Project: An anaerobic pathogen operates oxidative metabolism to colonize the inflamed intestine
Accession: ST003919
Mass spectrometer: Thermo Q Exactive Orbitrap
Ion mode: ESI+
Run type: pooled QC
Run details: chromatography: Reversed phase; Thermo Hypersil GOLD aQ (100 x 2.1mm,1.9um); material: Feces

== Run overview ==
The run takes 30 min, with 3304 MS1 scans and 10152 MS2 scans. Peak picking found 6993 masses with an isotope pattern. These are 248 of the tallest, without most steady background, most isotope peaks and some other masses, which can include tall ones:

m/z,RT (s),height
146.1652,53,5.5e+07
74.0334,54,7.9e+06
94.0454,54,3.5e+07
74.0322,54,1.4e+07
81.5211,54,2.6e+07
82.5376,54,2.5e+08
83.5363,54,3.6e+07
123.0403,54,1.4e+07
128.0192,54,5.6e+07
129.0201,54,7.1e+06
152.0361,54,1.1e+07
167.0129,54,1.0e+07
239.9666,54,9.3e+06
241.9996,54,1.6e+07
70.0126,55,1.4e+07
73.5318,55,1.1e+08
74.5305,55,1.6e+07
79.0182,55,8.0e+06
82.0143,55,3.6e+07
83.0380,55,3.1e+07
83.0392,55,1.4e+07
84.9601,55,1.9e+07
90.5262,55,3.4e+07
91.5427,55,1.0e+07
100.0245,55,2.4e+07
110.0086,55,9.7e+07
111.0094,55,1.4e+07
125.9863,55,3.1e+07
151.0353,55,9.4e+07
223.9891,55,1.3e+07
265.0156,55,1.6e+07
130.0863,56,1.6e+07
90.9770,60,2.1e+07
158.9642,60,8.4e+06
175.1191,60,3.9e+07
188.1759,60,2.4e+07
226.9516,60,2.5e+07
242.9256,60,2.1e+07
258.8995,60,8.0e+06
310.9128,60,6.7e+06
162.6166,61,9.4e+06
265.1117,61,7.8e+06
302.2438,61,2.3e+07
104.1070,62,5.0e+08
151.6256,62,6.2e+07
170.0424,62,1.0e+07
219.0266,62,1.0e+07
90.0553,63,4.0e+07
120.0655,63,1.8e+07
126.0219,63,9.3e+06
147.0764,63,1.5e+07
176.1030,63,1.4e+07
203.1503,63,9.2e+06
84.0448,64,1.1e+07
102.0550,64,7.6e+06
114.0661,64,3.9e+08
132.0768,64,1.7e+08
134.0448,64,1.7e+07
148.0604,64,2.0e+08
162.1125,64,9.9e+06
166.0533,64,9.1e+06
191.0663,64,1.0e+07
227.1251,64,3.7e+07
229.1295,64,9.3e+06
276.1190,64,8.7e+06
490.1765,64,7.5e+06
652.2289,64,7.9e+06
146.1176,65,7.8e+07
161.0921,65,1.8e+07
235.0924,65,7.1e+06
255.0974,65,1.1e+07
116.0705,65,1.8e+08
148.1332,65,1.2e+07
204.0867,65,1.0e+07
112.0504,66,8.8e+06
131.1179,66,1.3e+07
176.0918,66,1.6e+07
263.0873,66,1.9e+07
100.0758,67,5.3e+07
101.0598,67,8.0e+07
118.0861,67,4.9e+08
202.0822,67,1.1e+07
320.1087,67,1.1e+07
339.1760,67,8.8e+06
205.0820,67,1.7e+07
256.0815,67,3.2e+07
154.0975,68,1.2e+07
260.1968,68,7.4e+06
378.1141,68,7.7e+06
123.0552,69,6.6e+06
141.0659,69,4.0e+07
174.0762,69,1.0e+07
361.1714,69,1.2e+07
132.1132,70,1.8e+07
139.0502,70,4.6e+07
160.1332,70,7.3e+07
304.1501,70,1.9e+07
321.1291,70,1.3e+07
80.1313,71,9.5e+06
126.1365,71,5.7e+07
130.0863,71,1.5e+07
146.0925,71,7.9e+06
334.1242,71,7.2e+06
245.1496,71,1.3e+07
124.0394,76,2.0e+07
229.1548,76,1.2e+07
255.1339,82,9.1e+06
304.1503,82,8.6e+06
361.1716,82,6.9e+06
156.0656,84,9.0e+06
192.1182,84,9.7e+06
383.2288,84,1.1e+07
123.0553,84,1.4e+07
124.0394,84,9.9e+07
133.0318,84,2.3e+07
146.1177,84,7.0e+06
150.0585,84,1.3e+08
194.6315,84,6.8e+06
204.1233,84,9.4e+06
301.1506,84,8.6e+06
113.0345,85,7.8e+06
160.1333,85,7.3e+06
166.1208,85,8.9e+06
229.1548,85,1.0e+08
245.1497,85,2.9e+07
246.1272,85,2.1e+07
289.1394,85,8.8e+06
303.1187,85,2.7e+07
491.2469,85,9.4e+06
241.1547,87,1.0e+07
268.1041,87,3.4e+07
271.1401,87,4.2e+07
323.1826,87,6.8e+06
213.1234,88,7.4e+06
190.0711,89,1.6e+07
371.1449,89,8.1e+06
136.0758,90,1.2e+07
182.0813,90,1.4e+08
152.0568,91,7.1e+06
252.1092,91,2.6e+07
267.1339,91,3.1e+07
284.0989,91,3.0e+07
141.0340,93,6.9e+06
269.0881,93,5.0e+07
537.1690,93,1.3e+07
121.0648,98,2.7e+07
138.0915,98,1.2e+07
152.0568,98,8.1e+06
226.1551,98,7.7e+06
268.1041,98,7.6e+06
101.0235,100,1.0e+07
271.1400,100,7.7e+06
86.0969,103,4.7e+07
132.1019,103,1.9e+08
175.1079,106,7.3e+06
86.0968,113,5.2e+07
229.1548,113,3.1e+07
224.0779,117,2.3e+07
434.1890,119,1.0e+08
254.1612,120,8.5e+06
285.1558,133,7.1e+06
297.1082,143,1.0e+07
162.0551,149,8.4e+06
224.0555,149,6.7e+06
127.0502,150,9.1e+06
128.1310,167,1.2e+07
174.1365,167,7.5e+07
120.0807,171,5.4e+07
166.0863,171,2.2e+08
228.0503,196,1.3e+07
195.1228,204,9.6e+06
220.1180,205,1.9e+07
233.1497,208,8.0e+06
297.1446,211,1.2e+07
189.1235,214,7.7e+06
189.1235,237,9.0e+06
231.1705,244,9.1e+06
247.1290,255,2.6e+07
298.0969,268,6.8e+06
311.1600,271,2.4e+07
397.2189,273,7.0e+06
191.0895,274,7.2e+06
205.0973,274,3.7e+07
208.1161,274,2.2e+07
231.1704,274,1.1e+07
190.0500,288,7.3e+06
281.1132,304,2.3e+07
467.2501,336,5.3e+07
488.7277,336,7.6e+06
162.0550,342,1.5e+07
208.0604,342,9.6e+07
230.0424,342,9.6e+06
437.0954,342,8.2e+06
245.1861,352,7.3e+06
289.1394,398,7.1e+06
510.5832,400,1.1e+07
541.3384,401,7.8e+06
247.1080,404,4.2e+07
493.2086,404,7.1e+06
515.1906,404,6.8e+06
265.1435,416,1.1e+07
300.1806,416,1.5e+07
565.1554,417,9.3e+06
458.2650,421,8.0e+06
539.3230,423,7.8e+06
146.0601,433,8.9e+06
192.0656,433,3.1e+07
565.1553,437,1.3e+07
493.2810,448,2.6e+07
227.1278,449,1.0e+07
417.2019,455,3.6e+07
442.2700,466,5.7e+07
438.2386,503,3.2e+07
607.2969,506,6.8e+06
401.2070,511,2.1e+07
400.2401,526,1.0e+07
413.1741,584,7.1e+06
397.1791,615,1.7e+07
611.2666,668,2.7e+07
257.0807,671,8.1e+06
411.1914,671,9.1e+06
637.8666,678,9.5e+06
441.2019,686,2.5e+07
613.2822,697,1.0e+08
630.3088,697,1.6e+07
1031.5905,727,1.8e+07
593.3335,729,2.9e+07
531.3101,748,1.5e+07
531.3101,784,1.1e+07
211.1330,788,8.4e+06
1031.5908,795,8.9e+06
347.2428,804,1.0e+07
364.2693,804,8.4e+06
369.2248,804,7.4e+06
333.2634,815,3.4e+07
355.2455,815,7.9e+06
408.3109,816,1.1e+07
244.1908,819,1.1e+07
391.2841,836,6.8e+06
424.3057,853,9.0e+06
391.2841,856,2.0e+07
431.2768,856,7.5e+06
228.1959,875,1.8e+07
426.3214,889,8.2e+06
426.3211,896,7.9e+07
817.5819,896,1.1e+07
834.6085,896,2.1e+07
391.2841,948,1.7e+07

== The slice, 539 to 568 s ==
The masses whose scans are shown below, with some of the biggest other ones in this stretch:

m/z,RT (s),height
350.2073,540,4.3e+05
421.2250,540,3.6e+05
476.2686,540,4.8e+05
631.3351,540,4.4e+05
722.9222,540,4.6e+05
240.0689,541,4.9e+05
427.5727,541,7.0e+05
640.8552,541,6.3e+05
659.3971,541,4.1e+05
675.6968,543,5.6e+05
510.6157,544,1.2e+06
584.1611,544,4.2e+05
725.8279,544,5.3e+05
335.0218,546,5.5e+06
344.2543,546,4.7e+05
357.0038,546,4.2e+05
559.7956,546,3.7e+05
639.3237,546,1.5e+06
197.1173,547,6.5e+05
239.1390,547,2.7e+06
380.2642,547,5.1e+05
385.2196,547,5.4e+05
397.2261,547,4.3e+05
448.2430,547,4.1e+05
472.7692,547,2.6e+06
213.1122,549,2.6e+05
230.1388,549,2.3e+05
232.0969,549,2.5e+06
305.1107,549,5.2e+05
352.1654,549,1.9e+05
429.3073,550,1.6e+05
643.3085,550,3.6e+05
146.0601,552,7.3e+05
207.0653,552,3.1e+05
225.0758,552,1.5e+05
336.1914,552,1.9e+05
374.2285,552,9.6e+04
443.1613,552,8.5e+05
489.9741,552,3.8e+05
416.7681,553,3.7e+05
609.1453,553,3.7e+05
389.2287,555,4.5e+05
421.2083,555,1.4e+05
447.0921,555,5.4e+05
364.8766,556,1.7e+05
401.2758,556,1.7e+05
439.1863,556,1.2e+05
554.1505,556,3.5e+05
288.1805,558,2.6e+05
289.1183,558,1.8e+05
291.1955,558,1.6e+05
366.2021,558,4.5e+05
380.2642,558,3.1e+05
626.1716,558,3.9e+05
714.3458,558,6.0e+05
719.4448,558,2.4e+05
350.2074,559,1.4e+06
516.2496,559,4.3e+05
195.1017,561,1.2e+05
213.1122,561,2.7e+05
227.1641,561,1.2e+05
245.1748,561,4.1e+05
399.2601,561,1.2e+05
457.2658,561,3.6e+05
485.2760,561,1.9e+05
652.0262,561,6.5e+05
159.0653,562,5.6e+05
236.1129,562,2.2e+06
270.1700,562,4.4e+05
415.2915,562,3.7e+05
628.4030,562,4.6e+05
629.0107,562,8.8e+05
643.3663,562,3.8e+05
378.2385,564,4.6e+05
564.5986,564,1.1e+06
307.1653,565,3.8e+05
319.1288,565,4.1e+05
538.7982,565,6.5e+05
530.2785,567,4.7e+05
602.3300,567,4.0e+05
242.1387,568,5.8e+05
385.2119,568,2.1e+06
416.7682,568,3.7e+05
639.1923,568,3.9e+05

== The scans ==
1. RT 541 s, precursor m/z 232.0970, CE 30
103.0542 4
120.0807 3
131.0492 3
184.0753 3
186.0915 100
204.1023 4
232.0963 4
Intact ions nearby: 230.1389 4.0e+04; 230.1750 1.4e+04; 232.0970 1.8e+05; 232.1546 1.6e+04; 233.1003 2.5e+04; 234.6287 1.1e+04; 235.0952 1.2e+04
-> The ion is C13H14NO3+. Likely class: Carboxylic acids and derivatives.
Peak assignments:
  186.0915: C12H12NO+ loss of CH2O2
  204.1023: C12H14NO2+ loss of CO
  232.0963: precursor
Structure candidates for C13H13NO3 [M+H]+, most likely first:
  0.08 2-(furan-2-ylamino)-3-phenylpropanoic acid, O=C(O)C(Cc1ccccc1)Nc1ccco1
  0.04 O=C(O)C(Cc1ccccc1)N1CC=CC1=O (in silico)
  0.88 none of these

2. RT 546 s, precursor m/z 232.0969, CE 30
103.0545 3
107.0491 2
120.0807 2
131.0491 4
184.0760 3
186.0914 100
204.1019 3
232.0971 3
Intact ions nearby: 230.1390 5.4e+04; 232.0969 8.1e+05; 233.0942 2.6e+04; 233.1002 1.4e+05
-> The ion is C13H14NO3+. Likely class: Carboxylic acids and derivatives.
Peak assignments:
  186.0914: C12H12NO+ loss of CH2O2
  232.0971: precursor
Structure candidates for C13H13NO3 [M+H]+, most likely first:
  0.08 2-(furan-2-ylamino)-3-phenylpropanoic acid, O=C(O)C(Cc1ccccc1)Nc1ccco1
  0.04 O=C(O)C(Cc1ccccc1)N1CC=CC1=O (in silico)
  0.88 none of these

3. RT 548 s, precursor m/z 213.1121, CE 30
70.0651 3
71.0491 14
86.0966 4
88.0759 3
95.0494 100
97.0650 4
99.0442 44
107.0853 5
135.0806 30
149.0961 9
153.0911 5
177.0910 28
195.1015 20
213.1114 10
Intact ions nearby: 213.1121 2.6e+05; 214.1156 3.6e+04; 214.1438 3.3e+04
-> The ion is C11H17O4+.
Peak assignments:
  71.0491: C4H7O+
  95.0494: C6H7O+
  99.0442: C5H7O2+
  107.0853: C8H11+
  135.0806: C9H11O+ loss of C2H6O3
  149.0961: C10H13O+ loss of CH2O2 + H2O
  153.0911: C9H13O2+ loss of C2H4O2
  177.0910: C11H13O2+ loss of 2 H2O
  195.1015: C11H15O3+ loss of H2O
  213.1114: precursor

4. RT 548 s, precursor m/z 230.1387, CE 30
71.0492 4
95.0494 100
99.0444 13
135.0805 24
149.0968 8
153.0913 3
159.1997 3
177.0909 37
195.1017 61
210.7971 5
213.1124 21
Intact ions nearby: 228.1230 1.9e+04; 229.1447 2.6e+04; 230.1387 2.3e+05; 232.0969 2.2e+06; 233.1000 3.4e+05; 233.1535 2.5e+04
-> The ion is C11H20NO4+.
Peak assignments:
  95.0494: C6H7O+
  99.0444: C5H7O2+
  135.0805: C9H11O+
  149.0968: C10H13O+
  177.0909: C11H13O2+ loss of 2 H2O + NH3
  195.1017: C11H15O3+ loss of H2O + NH3
  213.1124: C11H17O4+ loss of NH3

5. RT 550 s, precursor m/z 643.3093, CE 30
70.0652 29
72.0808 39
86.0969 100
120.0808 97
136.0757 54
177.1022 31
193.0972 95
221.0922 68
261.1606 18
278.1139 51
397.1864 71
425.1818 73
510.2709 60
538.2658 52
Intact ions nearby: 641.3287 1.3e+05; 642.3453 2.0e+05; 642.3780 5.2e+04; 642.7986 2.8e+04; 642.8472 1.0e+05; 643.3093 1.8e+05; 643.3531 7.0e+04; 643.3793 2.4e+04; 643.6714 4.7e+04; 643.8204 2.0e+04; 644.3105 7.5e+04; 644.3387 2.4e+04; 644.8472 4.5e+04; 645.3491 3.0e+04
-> Likely formula C31H42N6O9 ([M+H]+, ion C31H43N6O9+).
Peak assignments:
  70.0652: C4H8N+
  72.0808: C4H10N+
  86.0969: C5H12N+
  120.0808: C8H10N+
  136.0757: C8H10NO+
  177.1022: C10H13N2O+
  193.0972: C10H13N2O2+
  221.0922: C11H13N2O3+
  261.1606: C15H21N2O2+
  278.1139: C13H16N3O4+
  538.2658: C28H36N5O6+

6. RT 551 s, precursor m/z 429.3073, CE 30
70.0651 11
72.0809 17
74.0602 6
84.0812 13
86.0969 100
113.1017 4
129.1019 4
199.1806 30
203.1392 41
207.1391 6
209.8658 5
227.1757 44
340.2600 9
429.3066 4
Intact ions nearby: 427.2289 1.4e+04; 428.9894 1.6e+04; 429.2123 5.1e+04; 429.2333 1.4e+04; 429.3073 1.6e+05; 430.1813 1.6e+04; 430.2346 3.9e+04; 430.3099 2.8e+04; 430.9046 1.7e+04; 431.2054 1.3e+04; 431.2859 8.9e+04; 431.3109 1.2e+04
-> Likely formula C21H40N4O5 ([M+H]+, ion C21H41N4O5+).
Peak assignments:
  70.0651: C4H8N+
  72.0809: C4H10N+
  74.0602: C3H8NO+
  84.0812: C5H10N+
  86.0969: C5H12N+
  129.1019: C6H13N2O+
  199.1806: C11H23N2O+
  203.1392: C9H19N2O3+
  207.1391: C13H19O2+
  227.1757: C12H23N2O2+
  340.2600: C18H34N3O3+ loss of C3H7NO2
  429.3066: precursor

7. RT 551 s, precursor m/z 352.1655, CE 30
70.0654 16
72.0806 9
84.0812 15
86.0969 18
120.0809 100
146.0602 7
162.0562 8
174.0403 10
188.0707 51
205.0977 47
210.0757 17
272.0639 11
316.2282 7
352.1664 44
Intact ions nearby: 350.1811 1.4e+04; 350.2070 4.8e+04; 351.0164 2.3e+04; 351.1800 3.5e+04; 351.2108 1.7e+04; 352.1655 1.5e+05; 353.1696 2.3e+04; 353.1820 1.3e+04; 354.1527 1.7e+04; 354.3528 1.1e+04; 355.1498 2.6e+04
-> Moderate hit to H-phe-trp-oh, NC(Cc1ccccc1)C(=O)NC(Cc1c[nH]c2ccccc12)C(=O)O; C20H21N3O3 as [M+H]+. The formula is firmer than the structure. Compound class: Carboxylic acids and derivatives.
Peak assignments:
  70.0654: C4H8N+
  72.0806: C4H10N+
  84.0812: C5H10N+
  86.0969: C5H12N+
  120.0809: C8H10N+
  146.0602: C9H8NO+
  188.0707: C11H10NO2+
  205.0977: C11H13N2O2+
  352.1664: precursor

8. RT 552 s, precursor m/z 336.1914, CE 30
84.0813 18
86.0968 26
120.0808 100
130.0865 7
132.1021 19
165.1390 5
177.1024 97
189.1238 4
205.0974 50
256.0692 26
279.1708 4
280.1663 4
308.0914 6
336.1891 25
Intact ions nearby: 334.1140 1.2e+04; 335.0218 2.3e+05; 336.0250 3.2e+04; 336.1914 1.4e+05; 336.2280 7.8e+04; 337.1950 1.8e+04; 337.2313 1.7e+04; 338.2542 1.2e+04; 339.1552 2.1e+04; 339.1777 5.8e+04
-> Likely formula C17H25N3O4 ([M+H]+, ion C17H26N3O4+).
Peak assignments:
  84.0813: C5H10N+
  86.0968: C5H12N+
  120.0808: C8H10N+
  130.0865: C6H12NO2+
  132.1021: C6H14NO2+
  165.1390: C10H17N2+
  177.1024: C10H13N2O+
  189.1238: C8H17N2O3+
  205.0974: C11H13N2O2+
  279.1708: C15H23N2O3+ loss of C2H3NO
  280.1663: C14H22N3O3+ loss of C3H4O
  336.1891: precursor
Structure candidates for C17H25N3O4 [M+H]+, most likely first:
  0.20 Gly-Phe-Leu, CC(C)CC(NC(=O)C(Cc1ccccc1)NC(=O)CN)C(=O)O
  0.06 Gly-Phe-Ile, CCC(C)C(NC(=O)C(Cc1ccccc1)NC(=O)CN)C(=O)O
  0.03 Phe-Gly-Leu, CC(C)CC(NC(=O)CNC(=O)C(N)Cc1ccccc1)C(=O)O
  0.71 none of these

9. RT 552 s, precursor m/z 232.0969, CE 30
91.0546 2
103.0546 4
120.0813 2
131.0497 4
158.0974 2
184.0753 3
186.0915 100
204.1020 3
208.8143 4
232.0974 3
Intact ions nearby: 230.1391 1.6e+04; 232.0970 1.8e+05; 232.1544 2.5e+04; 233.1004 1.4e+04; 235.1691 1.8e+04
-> The ion is C13H14NO3+. Likely class: Carboxylic acids and derivatives.
Peak assignments:
  103.0546: C8H7+
  186.0915: C12H12NO+ loss of CH2O2
  232.0974: precursor
Structure candidates for C13H13NO3 [M+H]+, most likely first:
  0.08 2-(furan-2-ylamino)-3-phenylpropanoic acid, O=C(O)C(Cc1ccccc1)Nc1ccco1
  0.04 O=C(O)C(Cc1ccccc1)N1CC=CC1=O (in silico)
  0.88 none of these

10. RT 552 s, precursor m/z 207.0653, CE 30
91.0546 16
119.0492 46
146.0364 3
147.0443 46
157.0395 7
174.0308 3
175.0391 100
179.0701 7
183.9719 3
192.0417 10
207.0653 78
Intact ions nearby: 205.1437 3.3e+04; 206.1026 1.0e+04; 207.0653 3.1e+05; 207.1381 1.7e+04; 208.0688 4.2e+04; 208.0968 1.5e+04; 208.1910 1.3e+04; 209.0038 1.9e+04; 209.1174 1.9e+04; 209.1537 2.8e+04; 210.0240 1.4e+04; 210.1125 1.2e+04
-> The ion is C11H11O4+. Likely class: Cinnamic acids and derivatives.
Peak assignments:
  91.0546: C7H7+
  119.0492: C8H7O+ loss of C3H4O3
  147.0443: C9H7O2+ loss of C2H4O2
  175.0391: C10H7O3+ loss of CH4O
  179.0701: C10H11O3+ loss of CO
  207.0653: precursor

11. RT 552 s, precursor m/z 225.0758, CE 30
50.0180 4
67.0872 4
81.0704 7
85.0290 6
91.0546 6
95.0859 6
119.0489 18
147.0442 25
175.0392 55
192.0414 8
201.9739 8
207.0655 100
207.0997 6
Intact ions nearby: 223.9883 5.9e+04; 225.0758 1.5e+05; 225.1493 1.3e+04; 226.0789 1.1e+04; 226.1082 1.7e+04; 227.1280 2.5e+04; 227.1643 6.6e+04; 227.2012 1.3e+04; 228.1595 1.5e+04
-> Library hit: Sinapic acid; C11H12O5; [M+H]+; COc1cc(C=CC(=O)O)cc(OC)c1O. (Phenylpropanoids and polyketides / Cinnamic acids and derivatives).
Peak assignments:
  91.0546: C7H7+ benzyl/tropylium
  119.0489: C8H7O+
  147.0442: C9H7O2+ coumaroyl acylium
  175.0392: C10H7O3+
  207.0655: C11H11O4+ loss of H2O

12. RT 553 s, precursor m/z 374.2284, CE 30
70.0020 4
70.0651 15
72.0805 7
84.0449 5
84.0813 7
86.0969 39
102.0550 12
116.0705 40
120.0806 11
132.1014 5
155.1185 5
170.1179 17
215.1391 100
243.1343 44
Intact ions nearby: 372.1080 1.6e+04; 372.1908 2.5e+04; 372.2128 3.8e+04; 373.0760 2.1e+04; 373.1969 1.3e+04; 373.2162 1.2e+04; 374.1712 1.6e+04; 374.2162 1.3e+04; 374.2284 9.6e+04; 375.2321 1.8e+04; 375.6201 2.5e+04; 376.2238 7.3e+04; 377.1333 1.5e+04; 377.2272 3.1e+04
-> Likely formula C17H31N3O6 ([M+H]+, ion C17H32N3O6+). Likely class: Polypeptides.
Peak assignments:
  70.0651: C4H8N+
  72.0805: C4H10N+
  84.0449: C4H6NO+
  84.0813: C5H10N+
  86.0969: C5H12N+
  102.0550: C4H8NO2+
  116.0705: C5H10NO2+
  120.0806: C8H10N+
  132.1014: C6H14NO2+
  155.1185: C8H15N2O+
  170.1179: C9H16NO2+
  215.1391: C10H19N2O3+
  243.1343: C11H19N2O4+

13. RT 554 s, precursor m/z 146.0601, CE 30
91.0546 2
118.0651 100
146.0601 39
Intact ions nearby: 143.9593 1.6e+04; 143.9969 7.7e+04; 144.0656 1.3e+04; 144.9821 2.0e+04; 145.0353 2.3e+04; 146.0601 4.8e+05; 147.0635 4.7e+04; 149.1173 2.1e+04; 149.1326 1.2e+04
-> The ion is C9H8NO+.
Peak assignments:
  118.0651: C8H8N+ loss of CO
  146.0601: precursor

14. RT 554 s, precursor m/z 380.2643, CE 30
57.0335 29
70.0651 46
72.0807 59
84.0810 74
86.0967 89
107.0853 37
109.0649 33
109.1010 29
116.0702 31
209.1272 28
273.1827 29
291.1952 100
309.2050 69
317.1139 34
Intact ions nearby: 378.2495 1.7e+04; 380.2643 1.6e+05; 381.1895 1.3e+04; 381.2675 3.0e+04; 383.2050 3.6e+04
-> Tentative composition C18H38NO7+.
Peak assignments:
  57.0335: C3H5O+
  107.0853: C8H11+
  109.0649: C7H9O+
  109.1010: C8H13+
  291.1952: C18H27O3+

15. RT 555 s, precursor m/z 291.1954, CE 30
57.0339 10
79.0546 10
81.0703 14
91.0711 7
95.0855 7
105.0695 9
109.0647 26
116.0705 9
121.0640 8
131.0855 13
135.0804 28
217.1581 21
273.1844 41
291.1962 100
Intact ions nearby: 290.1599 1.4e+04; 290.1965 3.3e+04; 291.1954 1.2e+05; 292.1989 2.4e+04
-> Appears at about the same time as scan 14, which has this ion among its fragments, so it may be a piece formed before the scan. Going by this scan only: The ion is C18H27O3+.
Peak assignments:
  57.0339: C3H5O+
  79.0546: C6H7+
  81.0703: C6H9+
  95.0855: C7H11+
  105.0695: C8H9+
  109.0647: C7H9O+
  121.0640: C8H9O+
  131.0855: C10H11+
  135.0804: C9H11O+
  217.1581: C15H21O+ loss of C3H6O2
  273.1844: C18H25O2+ loss of H2O
  291.1962: precursor

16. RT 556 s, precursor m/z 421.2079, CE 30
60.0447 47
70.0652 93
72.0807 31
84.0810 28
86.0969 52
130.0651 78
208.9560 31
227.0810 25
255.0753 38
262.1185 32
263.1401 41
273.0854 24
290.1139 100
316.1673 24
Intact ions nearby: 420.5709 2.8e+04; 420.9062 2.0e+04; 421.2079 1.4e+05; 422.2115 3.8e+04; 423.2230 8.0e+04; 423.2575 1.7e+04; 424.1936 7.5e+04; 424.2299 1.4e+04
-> Fragments with one fitting formula: 130.0651 C9H8N+, 86.0969 C5H12N+, 84.0810 C5H10N+, 72.0807 C4H10N+, 70.0652 C4H8N+, 60.0447 C2H6NO+. Often a marker: 130.0651 (indole methylene), 86.0969 (leucine or isoleucine immonium), 84.0810 (lysine or pipecolate immonium); isomers are possible. Tentative formulas, best first: C20H29N4O6+ 0.24.

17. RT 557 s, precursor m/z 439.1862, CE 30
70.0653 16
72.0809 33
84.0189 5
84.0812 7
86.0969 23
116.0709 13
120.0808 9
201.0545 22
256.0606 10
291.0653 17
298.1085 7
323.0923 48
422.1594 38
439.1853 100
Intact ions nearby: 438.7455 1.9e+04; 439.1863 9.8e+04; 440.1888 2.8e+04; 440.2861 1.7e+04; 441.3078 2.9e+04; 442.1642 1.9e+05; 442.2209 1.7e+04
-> Precursor ion composition C24H27N2O6+; no structure assigned.
Peak assignments:
  70.0653: C4H8N+
  72.0809: C4H10N+
  84.0812: C5H10N+
  86.0969: C5H12N+
  116.0709: C5H10NO2+
  120.0808: C8H10N+
  201.0545: C12H9O3+
  256.0606: C14H10NO4+
  291.0653: C18H11O4+
  298.1085: C17H16NO4+
  323.0923: C19H15O5+
  422.1594: C24H24NO6+ loss of NH3
  439.1853: precursor

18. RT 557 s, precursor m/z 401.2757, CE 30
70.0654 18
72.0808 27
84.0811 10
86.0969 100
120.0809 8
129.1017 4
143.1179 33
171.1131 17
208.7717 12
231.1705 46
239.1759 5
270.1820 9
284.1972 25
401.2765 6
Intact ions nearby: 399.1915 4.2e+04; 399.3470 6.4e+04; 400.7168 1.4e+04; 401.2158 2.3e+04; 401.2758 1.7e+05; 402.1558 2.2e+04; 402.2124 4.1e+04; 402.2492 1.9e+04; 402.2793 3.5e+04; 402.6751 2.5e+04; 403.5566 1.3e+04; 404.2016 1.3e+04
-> Likely formula C19H36N4O5 ([M+H]+, ion C19H37N4O5+).
Peak assignments:
  70.0654: C4H8N+
  72.0808: C4H10N+
  84.0811: C5H10N+
  86.0969: C5H12N+
  120.0809: C8H10N+
  129.1017: C6H13N2O+
  143.1179: C7H15N2O+
  171.1131: C8H15N2O2+
  231.1705: C11H23N2O3+
  239.1759: C13H23N2O2+
  270.1820: C13H24N3O3+
  284.1972: C14H26N3O3+
  401.2765: precursor

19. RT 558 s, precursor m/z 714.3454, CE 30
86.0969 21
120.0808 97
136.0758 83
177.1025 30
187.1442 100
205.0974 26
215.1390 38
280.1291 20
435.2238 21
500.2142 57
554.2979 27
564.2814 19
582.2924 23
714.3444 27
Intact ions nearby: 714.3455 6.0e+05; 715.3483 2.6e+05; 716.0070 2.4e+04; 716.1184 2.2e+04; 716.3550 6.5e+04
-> Likely formula C34H47N7O10 ([M+H]+, ion C34H48N7O10+).
Peak assignments:
  86.0969: C5H12N+
  120.0808: C8H10N+
  136.0758: C8H10NO+
  177.1025: C10H13N2O+
  187.1442: C9H19N2O2+
  205.0974: C11H13N2O2+
  215.1390: C10H19N2O3+
  280.1291: C13H18N3O4+
  500.2142: C24H30N5O7+
  582.2924: C30H40N5O7+
  714.3444: precursor

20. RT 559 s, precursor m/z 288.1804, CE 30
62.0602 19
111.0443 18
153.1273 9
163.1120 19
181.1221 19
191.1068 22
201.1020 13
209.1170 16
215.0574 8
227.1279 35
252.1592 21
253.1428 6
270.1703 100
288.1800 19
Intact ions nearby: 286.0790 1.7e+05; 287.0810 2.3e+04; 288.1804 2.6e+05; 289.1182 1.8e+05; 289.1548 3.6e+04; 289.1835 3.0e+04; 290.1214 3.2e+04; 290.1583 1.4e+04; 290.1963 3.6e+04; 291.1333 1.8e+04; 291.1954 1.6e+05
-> Likely formula C14H25NO5 ([M+H]+, ion C14H26NO5+).
Peak assignments:
  62.0602: C2H8NO+
  111.0443: C6H7O2+
  153.1273: C10H17O+
  163.1120: C11H15O+
  181.1221: C11H17O2+
  191.1068: C12H15O2+
  209.1170: C12H17O3+
  227.1279: C12H19O4+ loss of C2H7NO
  252.1592: C14H22NO3+ loss of 2 H2O
  253.1428: C14H21O4+ loss of H2O + NH3
  270.1703: C14H24NO4+ loss of H2O
  288.1800: precursor
Structure candidates for C14H25NO5 [M+H]+, most likely first:
  0.15 O=C(O)CCCCCCCC(=O)CCC(=O)NCCO
  0.85 none of these

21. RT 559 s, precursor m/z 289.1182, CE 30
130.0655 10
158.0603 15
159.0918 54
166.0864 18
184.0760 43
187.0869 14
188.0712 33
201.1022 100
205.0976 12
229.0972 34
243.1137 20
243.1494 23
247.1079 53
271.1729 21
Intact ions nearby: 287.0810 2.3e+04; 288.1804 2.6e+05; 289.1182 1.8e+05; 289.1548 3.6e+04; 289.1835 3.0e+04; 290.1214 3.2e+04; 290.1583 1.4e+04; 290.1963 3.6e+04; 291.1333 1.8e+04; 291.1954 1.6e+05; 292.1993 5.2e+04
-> C15H17N2O4+ fits the precursor's mass; [M+H]+ of C15H16N2O4. Structure not assigned.
Peak assignments:
  130.0655: C9H8N+
  158.0603: C10H8NO+
  159.0918: C10H11N2+
  166.0864: C9H12NO2+
  184.0760: C12H10NO+
  187.0869: C11H11N2O+
  188.0712: C11H10NO2+
  201.1022: C12H13N2O+ loss of C3H4O3
  205.0976: C11H13N2O2+ loss of C4H4O2
  229.0972: C13H13N2O2+ loss of C2H4O2
  243.1137: C14H15N2O2+ loss of CH2O2
  247.1079: C13H15N2O3+ loss of C2H2O

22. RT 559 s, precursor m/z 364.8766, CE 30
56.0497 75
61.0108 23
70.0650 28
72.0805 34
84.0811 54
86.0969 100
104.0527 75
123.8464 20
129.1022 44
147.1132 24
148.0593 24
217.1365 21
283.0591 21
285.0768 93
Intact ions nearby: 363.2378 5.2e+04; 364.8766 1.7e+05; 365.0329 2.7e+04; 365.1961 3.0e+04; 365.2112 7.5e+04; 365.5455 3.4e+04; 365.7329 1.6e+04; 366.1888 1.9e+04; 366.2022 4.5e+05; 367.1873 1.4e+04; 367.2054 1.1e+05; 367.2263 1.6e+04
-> Fragments with one fitting formula: 147.1132 C6H15N2O2+, 129.1022 C6H13N2O+, 86.0969 C5H12N+, 84.0811 C5H10N+, 72.0805 C4H10N+, 70.0650 C4H8N+, 56.0497 C3H6N+. Often a marker: 86.0969 (leucine or isoleucine immonium), 84.0811 (lysine or pipecolate immonium), 70.0650 (proline immonium); isomers are possible.

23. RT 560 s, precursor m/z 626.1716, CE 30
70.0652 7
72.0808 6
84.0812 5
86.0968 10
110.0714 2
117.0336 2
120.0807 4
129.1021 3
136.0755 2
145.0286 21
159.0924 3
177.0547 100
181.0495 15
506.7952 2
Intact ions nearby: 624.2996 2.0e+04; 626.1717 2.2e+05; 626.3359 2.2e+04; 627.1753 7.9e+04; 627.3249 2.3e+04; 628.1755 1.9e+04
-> The ion is C27H32NO16+.
Peak assignments:
  145.0286: C9H5O2+
  177.0547: C10H9O3+
  181.0495: C9H9O4+

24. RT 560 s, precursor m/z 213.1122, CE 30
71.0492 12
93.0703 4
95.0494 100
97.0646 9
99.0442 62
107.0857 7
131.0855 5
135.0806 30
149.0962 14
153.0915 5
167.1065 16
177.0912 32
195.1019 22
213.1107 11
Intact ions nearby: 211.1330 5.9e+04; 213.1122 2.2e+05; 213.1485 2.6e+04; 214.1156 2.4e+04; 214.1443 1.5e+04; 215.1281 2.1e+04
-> The ion is C11H17O4+.
Peak assignments:
  71.0492: C4H7O+
  93.0703: C7H9+
  95.0494: C6H7O+
  97.0646: C6H9O+
  99.0442: C5H7O2+
  107.0857: C8H11+
  131.0855: C10H11+
  135.0806: C9H11O+ loss of C2H6O3
  149.0962: C10H13O+ loss of CH2O2 + H2O
  153.0915: C9H13O2+ loss of C2H4O2
  167.1065: C10H15O2+ loss of CH2O2
  177.0912: C11H13O2+ loss of 2 H2O
  195.1019: C11H15O3+ loss of H2O
  213.1107: precursor

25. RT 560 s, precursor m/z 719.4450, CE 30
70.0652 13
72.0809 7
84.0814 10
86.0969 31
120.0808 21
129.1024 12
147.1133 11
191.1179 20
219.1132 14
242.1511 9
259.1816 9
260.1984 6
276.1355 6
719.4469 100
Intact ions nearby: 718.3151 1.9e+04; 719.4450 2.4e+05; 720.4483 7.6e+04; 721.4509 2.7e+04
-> Likely formula C35H58N8O8 ([M+H]+, ion C35H59N8O8+).
Peak assignments:
  70.0652: C4H8N+
  72.0809: C4H10N+
  84.0814: C5H10N+
  86.0969: C5H12N+
  120.0808: C8H10N+
  129.1024: C6H13N2O+
  147.1133: C6H15N2O2+
  191.1179: C11H15N2O+
  219.1132: C12H15N2O2+
  259.1816: C16H23N2O+
  276.1355: C16H20O4+•
  719.4469: precursor

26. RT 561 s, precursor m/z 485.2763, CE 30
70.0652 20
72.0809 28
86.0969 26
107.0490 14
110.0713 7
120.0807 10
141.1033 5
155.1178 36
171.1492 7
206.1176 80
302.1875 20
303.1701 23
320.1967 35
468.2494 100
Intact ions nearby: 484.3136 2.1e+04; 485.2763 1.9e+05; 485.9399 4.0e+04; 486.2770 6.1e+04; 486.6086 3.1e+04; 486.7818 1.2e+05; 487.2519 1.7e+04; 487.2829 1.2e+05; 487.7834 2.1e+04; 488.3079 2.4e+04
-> Tentative composition C26H37N4O5+.
Peak assignments:
  70.0652: C4H8N+
  72.0809: C4H10N+
  86.0969: C5H12N+
  107.0490: C7H7O+
  110.0713: C5H8N3+
  120.0807: C8H10N+
  141.1033: C7H13N2O+
  155.1178: C8H15N2O+
  171.1492: C9H19N2O+
  206.1176: C12H16NO2+
  302.1875: C17H24N3O2+
  303.1701: C17H23N2O3+
  320.1967: C17H26N3O3+
  468.2494: C26H34N3O5+ loss of NH3

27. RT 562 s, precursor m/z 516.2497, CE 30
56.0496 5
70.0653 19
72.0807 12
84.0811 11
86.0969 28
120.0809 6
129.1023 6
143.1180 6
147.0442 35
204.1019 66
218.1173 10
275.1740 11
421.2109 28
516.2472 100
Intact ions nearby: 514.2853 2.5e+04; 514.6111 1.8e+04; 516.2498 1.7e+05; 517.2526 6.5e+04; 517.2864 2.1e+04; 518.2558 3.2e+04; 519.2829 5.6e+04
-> Fragments with one fitting formula: 143.1180 C7H15N2O+, 129.1023 C6H13N2O+, 120.0809 C8H10N+, 86.0969 C5H12N+, 84.0811 C5H10N+, 72.0807 C4H10N+, 70.0653 C4H8N+, 56.0496 C3H6N+. Often a marker: 86.0969 (leucine or isoleucine immonium), 84.0811 (lysine or pipecolate immonium), 70.0653 (proline immonium); isomers are possible.

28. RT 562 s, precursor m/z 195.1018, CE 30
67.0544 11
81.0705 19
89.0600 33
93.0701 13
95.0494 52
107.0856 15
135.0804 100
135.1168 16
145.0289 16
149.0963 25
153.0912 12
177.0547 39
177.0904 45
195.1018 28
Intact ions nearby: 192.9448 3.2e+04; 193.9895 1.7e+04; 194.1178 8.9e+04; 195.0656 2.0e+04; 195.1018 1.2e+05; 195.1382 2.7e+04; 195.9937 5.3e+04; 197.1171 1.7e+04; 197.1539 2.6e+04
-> Appears at about the same time as scan 24, which has this ion among its fragments, so it may be a piece broken off in the ion source. Without that clue: Likely formula C11H14O3 ([M+H]+, ion C11H15O3+).
Peak assignments:
  67.0544: C5H7+
  81.0705: C6H9+
  93.0701: C7H9+
  95.0494: C6H7O+
  107.0856: C8H11+ loss of C3H4O3
  135.0804: C9H11O+ loss of C2H4O2
  149.0963: C10H13O+ loss of CH2O2
  153.0912: C9H13O2+ loss of C2H2O
  177.0904: C11H13O2+ loss of H2O
  195.1018: precursor

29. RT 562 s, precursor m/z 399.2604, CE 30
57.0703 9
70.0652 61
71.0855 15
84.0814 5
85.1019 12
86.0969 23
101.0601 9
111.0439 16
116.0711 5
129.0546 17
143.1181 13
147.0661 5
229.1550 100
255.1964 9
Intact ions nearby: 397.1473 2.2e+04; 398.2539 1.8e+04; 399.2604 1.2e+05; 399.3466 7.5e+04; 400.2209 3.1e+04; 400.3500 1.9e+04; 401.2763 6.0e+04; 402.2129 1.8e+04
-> [M+H]+ of C19H34N4O5; a weak lead is CCC(C)C(NC(=O)C1CCCN1C(=O)C(NC(=O)C(C)N)C(C)C)C(=O)O or something close to it.
Peak assignments:
  57.0703: C4H9+
  70.0652: C4H8N+
  71.0855: C5H11+
  84.0814: C5H10N+
  85.1019: C6H13+
  86.0969: C5H12N+
  101.0601: C5H9O2+
  111.0439: C6H7O2+
  116.0711: C5H10NO2+
  129.0546: C6H9O3+
  143.1181: C7H15N2O+
  229.1550: C11H21N2O3+
  255.1964: C15H27O3+
Structure candidates for C19H34N4O5 [M+H]+, most likely first:
  0.36 CCC(C)C(NC(=O)C1CCCN1C(=O)C(NC(=O)C(C)N)C(C)C)C(=O)O
  0.03 CC(C)CC(NC(=O)C1CCCN1C(=O)C(NC(=O)C(C)N)C(C)C)C(=O)O (in silico)
  0.61 none of these

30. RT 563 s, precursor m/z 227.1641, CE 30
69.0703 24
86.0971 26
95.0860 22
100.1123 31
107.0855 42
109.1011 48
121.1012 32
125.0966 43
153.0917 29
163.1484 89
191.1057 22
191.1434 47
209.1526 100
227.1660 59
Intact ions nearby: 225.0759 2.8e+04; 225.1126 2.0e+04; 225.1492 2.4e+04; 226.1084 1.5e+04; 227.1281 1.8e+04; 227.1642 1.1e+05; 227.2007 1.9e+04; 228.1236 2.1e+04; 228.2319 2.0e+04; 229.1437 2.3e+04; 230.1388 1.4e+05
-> Mass differences fit H2O to 209.1526, 2 H2O to 191.1434, CH2O2 + H2O to 163.1484. Fragments with one fitting formula: 163.1484 C12H19+, 125.0966 C8H13O+, 121.1012 C9H13+, 109.1011 C8H13+, 107.0855 C8H11+, 95.0860 C7H11+, 69.0703 C5H9+.

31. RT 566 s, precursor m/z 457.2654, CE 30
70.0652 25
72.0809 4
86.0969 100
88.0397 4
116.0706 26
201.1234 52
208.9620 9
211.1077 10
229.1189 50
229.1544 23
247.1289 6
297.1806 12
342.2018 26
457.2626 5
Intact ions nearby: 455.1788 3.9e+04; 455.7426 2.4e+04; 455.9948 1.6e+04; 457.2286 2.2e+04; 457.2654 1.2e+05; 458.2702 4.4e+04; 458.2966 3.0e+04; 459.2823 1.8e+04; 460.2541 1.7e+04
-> Likely formula C21H36N4O7 ([M+H]+, ion C21H37N4O7+).
Peak assignments:
  70.0652: C4H8N+
  72.0809: C4H10N+
  86.0969: C5H12N+
  88.0397: C3H6NO2+
  116.0706: C5H10NO2+
  201.1234: C9H17N2O3+
  211.1077: C10H15N2O3+
  229.1189: C10H17N2O4+
  229.1544: C11H21N2O3+
  247.1289: C10H19N2O5+
  297.1806: C15H25N2O4+
  342.2018: C16H28N3O5+
  457.2626: precursor

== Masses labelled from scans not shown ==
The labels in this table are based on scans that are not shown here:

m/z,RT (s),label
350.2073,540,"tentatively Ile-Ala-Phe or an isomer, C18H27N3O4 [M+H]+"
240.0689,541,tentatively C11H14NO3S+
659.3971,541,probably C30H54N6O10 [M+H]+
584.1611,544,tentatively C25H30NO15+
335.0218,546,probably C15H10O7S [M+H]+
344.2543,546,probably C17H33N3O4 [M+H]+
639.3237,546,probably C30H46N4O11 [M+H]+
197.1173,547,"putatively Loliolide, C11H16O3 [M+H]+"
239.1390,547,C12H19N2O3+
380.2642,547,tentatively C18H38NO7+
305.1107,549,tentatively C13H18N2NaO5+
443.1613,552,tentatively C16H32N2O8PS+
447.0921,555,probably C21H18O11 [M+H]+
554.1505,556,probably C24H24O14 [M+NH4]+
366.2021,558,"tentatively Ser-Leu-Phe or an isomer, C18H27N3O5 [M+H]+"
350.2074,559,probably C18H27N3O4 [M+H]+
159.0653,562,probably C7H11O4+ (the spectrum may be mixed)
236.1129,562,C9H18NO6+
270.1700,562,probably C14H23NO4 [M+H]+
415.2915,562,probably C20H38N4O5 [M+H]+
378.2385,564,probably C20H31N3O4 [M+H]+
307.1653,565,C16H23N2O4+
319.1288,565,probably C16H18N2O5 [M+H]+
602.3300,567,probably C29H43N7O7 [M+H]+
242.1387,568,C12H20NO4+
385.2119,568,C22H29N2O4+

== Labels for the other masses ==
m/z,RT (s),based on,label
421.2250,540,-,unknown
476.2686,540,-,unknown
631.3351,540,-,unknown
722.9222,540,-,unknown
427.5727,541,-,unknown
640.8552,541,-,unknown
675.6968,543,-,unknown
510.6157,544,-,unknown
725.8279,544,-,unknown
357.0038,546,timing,probably [M+Na]+ of the molecule that gives 335.0218 (C15H10O7S)
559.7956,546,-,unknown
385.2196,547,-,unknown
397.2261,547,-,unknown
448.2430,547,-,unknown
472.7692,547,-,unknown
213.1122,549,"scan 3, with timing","C11H17O4+, probably an in-source fragment of the molecule that gives 230.1388 (C11H20NO4+)"
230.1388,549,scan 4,C11H20NO4+
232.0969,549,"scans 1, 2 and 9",C13H14NO3+
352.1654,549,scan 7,"tentatively H-phe-trp-oh or an isomer, C20H21N3O3 [M+H]+"
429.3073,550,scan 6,probably C21H40N4O5 [M+H]+
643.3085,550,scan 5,probably C31H42N6O9 [M+H]+
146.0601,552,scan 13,C9H8NO+
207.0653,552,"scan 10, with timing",probably [M+H-H2O]+ of the molecule that gives 225.0758 (putatively Sinapic acid)
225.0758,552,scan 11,"putatively Sinapic acid, C11H12O5 [M+H]+"
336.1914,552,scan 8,probably C17H25N3O4 [M+H]+
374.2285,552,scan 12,probably C17H31N3O6 [M+H]+
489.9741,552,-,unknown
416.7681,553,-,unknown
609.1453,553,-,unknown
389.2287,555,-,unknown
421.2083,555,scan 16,unknown
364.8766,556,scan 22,unknown
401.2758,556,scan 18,probably C19H36N4O5 [M+H]+
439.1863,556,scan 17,C24H27N2O6+
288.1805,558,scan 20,probably C14H25NO5 [M+H]+
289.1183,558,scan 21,probably C15H16N2O4 [M+H]+
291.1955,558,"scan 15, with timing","C18H27O3+, probably an in-source fragment of the molecule that gives 380.2642 (tentatively C18H38NO7+)"
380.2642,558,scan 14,tentatively C18H38NO7+
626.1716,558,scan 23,C27H32NO16+
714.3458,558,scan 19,probably C34H47N7O10 [M+H]+
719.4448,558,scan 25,probably C35H58N8O8 [M+H]+
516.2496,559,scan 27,unknown
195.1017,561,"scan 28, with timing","C11H15O3+, probably an in-source fragment of the molecule that gives 213.1122 (C11H17O4+)"
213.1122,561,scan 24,C11H17O4+
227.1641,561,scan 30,unknown
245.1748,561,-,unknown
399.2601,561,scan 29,"tentatively CCC(C)C(NC(=O)C1CCCN1C(=O)C(NC(=O)C(C)N)C(C)C)C(=O)O or an isomer, C19H34N4O5 [M+H]+"
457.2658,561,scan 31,probably C21H36N4O7 [M+H]+
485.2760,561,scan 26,tentatively C26H37N4O5+
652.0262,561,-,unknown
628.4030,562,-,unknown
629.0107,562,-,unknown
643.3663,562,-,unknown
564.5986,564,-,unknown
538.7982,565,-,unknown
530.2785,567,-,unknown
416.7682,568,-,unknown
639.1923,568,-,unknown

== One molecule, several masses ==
- At 546 s, 2 masses probably come from one molecule, C15H10O7S: 335.0218 [M+H]+ and 357.0038 [M+Na]+.
- At 552 s, 2 masses probably come from one molecule, putatively Sinapic acid (C11H12O5): 225.0758 [M+H]+ and 207.0653 [M+H-H2O]+.